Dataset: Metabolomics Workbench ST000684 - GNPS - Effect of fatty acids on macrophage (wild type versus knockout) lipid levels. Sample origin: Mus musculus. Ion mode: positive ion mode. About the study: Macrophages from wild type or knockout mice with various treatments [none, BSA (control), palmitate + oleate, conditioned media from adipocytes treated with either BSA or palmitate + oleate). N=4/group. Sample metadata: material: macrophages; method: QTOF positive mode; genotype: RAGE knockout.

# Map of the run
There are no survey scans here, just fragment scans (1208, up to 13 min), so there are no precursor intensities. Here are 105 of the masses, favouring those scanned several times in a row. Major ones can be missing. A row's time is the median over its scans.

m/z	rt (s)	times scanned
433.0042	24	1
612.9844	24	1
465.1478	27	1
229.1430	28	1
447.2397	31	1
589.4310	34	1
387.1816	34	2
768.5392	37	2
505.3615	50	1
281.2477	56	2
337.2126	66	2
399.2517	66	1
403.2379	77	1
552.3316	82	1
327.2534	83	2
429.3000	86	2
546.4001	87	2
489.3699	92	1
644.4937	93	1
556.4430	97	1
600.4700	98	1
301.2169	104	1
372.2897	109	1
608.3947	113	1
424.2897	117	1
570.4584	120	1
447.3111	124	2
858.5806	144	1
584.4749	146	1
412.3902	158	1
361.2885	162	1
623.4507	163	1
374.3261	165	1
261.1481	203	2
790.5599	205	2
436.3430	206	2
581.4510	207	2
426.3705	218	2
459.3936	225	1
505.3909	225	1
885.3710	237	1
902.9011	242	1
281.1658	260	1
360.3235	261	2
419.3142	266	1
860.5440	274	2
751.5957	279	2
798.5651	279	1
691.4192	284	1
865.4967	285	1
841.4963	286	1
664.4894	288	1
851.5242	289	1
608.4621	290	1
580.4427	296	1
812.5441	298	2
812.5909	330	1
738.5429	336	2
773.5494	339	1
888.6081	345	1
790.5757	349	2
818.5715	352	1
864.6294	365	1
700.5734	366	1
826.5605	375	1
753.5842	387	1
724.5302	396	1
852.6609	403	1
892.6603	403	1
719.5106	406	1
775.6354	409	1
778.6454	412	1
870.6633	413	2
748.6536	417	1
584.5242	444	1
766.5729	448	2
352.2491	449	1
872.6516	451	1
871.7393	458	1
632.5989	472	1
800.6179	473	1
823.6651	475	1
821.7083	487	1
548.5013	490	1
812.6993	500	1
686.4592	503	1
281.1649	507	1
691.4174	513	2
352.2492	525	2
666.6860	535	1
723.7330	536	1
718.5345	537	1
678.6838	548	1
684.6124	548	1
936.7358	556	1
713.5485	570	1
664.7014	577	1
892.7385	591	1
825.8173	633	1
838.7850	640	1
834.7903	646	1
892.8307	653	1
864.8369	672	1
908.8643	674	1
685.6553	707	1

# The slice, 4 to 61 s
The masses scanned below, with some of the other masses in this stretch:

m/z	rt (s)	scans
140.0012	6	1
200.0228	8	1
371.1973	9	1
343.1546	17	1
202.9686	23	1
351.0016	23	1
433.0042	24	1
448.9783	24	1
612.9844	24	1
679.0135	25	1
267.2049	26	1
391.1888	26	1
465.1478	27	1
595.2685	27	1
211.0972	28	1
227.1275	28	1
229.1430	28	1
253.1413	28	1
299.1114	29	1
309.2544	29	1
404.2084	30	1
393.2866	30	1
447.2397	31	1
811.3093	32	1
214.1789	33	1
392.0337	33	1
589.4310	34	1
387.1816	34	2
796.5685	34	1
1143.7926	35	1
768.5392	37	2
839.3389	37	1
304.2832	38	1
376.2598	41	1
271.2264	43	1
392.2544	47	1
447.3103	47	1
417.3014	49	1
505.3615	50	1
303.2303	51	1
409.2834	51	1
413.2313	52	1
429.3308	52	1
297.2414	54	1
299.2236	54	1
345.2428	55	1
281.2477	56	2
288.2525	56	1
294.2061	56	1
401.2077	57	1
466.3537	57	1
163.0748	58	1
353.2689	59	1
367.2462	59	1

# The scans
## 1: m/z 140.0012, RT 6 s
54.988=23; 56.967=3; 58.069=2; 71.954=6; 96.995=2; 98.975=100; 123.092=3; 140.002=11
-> Likely inorganic or metal-containing ion.

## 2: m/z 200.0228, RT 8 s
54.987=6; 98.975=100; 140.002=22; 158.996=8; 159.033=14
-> Probably not a sample metabolite as such: calcium adduct ion, CaC6H10NO4+.

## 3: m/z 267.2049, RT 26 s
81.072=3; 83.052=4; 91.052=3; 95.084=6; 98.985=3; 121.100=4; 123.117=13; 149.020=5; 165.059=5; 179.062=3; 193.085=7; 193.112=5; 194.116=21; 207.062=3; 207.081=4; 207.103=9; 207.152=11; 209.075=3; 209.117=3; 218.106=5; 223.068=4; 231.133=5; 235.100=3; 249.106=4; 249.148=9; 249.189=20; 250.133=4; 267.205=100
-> Small ions: 123.117 C9H15+.

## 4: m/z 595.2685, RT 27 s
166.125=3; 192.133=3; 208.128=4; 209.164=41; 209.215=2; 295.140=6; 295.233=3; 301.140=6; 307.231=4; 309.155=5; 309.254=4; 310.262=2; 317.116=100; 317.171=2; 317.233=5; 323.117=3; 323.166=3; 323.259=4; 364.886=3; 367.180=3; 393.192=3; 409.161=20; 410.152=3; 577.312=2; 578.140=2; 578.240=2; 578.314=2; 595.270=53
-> Ranked ion formulas (unconfirmed): C29H43N2O9S+, score 0.12.

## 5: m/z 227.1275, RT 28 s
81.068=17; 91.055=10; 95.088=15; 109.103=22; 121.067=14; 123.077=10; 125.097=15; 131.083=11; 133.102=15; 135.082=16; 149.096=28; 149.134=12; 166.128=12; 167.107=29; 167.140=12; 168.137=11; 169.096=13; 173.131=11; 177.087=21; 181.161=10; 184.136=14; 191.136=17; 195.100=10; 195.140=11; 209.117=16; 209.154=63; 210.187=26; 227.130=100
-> Precursor loses H2O to 209.117, C2H4O2 to 167.107. Small ions: 133.102 C10H13+, 125.097 C8H13O+, 91.055 C7H7+.

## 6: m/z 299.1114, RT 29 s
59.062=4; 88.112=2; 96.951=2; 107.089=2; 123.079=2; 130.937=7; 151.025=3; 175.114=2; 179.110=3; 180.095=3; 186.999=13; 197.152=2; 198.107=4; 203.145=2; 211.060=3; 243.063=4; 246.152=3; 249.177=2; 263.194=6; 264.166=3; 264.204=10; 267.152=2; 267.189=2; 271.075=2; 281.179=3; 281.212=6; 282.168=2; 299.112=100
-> Tentative composition C12H20NaO7+. This ion alone may not settle the call.

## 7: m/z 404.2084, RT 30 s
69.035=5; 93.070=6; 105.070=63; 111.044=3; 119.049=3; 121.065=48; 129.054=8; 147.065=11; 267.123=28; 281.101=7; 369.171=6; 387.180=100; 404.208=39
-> C22H30NO6+; most likely C22H26O6 as [M+NH4]+. No structure assigned.
Possible structures for C22H26O6 [M+NH4]+ (probability): Cc1ccc(C2OC3COC(c4ccc(C)cc4)OC3C(C(O)CO)O2)cc1 0.47 | Cc1cccc(C2OC3COC(c4cccc(C)c4)OC3C(C(O)CO)O2)c1 0.06 | Cc1ccccc1C1OC2COC(c3ccccc3C)OC2C(C(O)CO)O1 0.05 | Cc1ccc(C2OCC(C3OC(c4ccc(C)cc4)OC3C(O)CO)O2)cc1 0.04 | something else 0.38

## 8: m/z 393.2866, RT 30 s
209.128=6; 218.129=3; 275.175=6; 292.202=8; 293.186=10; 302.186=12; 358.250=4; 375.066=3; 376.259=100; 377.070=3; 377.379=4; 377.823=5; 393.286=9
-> Ion formula C21H37N4O3+; adduct and structure open.

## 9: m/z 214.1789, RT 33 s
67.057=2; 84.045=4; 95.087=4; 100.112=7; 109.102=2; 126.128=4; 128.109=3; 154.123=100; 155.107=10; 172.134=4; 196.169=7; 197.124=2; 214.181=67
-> C12H24NO2+; most likely C12H23NO2 as [M+H]+. No structure assigned.

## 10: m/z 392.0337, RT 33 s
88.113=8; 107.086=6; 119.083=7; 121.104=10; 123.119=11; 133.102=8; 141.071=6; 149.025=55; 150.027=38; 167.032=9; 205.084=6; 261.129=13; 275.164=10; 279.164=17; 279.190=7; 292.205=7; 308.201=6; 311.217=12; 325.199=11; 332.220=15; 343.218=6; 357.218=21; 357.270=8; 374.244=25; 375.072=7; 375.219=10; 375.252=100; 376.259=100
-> Small ions: 141.071 C11H9+, 133.102 C10H13+, 107.086 C8H11+, 88.113 C5H14N+.

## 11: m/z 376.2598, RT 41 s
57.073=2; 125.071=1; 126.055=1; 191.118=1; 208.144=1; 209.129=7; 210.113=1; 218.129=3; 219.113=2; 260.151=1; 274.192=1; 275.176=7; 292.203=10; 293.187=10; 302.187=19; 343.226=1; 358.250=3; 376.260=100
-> Ion formula C21H34N3O3+; adduct and structure open.

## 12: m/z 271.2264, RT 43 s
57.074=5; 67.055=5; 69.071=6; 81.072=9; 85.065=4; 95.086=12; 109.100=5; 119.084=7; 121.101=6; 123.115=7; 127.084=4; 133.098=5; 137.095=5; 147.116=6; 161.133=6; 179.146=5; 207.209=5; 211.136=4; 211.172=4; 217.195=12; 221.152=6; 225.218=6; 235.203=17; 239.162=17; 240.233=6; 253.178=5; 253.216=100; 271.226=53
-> C16H31O3+; most likely C16H30O3 as [M+H]+. No structure assigned.
Possible structures for C16H30O3 [M+H]+ (probability): 8-Oxohexadecanoic acid, CCCCCCCCC(=O)CCCCCCC(=O)O 0.08 | 4-keto palmitic acid, CCCCCCCCCCCCC(=O)CCC(=O)O 0.05 | 9-Oxohexadecanoic acid, CCCCCCCC(=O)CCCCCCCC(=O)O 0.03 | something else 0.84

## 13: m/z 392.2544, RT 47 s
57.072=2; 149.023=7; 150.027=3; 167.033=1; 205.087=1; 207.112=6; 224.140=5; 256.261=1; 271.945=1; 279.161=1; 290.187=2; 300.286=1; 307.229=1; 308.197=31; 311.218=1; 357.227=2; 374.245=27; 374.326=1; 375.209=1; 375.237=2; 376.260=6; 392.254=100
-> C21H34N3O4+; most likely C21H33N3O4 as [M+H]+. No structure assigned.
Possible structures for C21H33N3O4 [M+H]+ (probability): CC(C)(C)C(=O)Nc1cc(NC(=O)C(C)(C)C)c(O)c(NC(=O)C(C)(C)C)c1 (in silico) 0.12 | something else 0.88

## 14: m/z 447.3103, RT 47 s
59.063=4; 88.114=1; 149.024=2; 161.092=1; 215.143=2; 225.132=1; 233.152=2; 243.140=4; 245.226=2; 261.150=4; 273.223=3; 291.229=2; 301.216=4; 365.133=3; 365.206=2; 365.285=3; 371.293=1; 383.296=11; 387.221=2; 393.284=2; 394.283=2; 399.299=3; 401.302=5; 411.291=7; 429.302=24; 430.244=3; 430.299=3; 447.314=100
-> Ion formula C27H43O5+; adduct and structure open.

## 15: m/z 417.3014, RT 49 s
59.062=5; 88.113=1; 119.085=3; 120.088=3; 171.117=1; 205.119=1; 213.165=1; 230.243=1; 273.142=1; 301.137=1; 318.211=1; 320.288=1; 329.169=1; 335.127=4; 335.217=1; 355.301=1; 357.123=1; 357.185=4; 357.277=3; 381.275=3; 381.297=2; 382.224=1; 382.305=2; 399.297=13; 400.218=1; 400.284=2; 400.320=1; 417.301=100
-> Tentative composition C26H41O4+.

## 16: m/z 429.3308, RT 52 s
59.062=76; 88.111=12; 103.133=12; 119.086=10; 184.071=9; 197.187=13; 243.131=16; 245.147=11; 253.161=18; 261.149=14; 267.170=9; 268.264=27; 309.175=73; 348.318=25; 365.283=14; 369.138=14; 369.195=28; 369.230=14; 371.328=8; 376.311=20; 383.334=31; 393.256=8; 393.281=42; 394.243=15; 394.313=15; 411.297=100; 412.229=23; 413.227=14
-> Small ions: 119.086 C9H11+, 88.111 C5H14N+.

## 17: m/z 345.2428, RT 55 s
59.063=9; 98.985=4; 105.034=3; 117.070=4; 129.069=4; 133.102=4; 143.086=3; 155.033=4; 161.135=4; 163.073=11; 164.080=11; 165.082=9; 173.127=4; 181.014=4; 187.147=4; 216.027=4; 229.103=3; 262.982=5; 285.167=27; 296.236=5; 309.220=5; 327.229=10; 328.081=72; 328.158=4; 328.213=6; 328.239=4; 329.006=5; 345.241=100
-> Tentative composition C22H33O3+. This scan alone may not settle the call.

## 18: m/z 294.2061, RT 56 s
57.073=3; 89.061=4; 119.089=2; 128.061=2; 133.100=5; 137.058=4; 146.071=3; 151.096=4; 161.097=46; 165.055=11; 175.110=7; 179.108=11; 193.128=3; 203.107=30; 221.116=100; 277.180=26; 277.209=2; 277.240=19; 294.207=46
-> Ion formula C17H28NO3+; adduct and structure open.

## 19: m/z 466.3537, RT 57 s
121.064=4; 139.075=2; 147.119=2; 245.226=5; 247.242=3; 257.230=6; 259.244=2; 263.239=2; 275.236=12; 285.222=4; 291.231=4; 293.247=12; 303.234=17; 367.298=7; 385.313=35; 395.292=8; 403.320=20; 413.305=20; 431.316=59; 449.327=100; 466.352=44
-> C27H48NO5+; most likely C27H44O5 as [M+NH4]+. No structure assigned.

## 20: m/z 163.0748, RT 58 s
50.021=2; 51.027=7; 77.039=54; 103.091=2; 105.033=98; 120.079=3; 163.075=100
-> Ion formula C10H11O2+; adduct and structure open.
Possible structures (probability): Allyl benzoate, C=CCOC(=O)c1ccccc1 as [M+H]+ 0.32 | Benzoylacetone, CC(=O)CC(=O)c1ccccc1 as [M+H]+ 0.07 | cyclopropyl benzoate, O=C(OC1CC1)c1ccccc1 as [M+H]+ 0.04 | 3-hydroxypropyl benzoate, O=C(OCCCO)c1ccccc1 as [M+H-H2O]+ 0.03 | 2-hydroxypropyl benzoate, CC(O)COC(=O)c1ccccc1 as [M+H-H2O]+ 0.03 | something else 0.51

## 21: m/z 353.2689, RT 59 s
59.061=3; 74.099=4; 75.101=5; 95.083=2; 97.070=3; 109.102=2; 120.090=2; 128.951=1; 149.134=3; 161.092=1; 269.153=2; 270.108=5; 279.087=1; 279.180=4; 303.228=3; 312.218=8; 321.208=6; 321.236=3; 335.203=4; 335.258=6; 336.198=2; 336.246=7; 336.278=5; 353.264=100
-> Precursor loses H2O to 335.258. Small ions: 109.102 C8H13+, 59.061 C2H7N2+.

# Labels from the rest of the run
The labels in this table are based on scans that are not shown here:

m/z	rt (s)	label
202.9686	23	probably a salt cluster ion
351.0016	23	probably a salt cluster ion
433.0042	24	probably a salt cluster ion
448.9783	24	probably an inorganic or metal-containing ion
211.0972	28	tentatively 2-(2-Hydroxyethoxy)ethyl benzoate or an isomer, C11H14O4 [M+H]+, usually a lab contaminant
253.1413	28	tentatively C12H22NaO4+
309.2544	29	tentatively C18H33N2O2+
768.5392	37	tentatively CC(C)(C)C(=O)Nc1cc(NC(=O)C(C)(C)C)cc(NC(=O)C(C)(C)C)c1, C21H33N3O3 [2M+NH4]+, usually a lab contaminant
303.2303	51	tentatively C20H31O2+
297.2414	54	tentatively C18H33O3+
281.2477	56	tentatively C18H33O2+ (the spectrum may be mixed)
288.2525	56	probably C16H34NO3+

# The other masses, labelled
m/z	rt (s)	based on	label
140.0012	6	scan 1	probably an inorganic or metal-containing ion
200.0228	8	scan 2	probably a calcium adduct ion
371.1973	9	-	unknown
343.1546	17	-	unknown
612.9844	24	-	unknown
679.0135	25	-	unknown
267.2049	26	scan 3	unknown
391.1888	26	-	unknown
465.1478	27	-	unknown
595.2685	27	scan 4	unknown
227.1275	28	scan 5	unknown
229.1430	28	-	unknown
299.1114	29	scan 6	tentatively C12H20NaO7+
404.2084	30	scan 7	probably C22H26O6 [M+NH4]+
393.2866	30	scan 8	C21H37N4O3+
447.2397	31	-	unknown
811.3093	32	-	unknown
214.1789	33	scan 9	probably C12H23NO2 [M+H]+
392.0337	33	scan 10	unknown
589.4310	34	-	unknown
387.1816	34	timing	probably [M+H]+ of the molecule that gives 404.2084 (C22H26O6)
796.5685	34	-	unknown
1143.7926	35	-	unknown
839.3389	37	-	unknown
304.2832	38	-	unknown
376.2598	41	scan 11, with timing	probably [M+H]+ of the molecule that gives 768.5392 (C21H33N3O3), usually a lab contaminant
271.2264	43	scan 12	probably C16H30O3 [M+H]+
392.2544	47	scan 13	probably C21H33N3O4 [M+H]+
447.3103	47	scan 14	C27H43O5+
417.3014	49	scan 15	tentatively C26H41O4+
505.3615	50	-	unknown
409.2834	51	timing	probably [M+NH4]+ of the molecule that gives 392.2544 (C21H33N3O4)
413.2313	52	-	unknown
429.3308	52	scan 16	unknown
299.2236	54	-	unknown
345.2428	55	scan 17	tentatively C22H33O3+
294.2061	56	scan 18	C17H28NO3+
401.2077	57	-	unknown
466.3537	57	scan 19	probably C27H44O5 [M+NH4]+
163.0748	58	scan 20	C10H11O2+
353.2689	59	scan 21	unknown
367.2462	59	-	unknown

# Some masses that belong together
- At 30 s, 2 masses probably come from one molecule, C22H26O6: 404.2084 [M+NH4]+ and 387.1816 [M+H]+.
- At 37 s, 2 masses probably come from one molecule, tentatively CC(C)(C)C(=O)Nc1cc(NC(=O)C(C)(C)C)cc(NC(=O)C(C)(C)C)c1 (C21H33N3O3), usually a lab contaminant: 768.5392 [2M+NH4]+ and 376.2598 [M+H]+.
- At 47 s, 2 masses probably come from one molecule, C21H33N3O4: 392.2544 [M+H]+ and 409.2834 [M+NH4]+.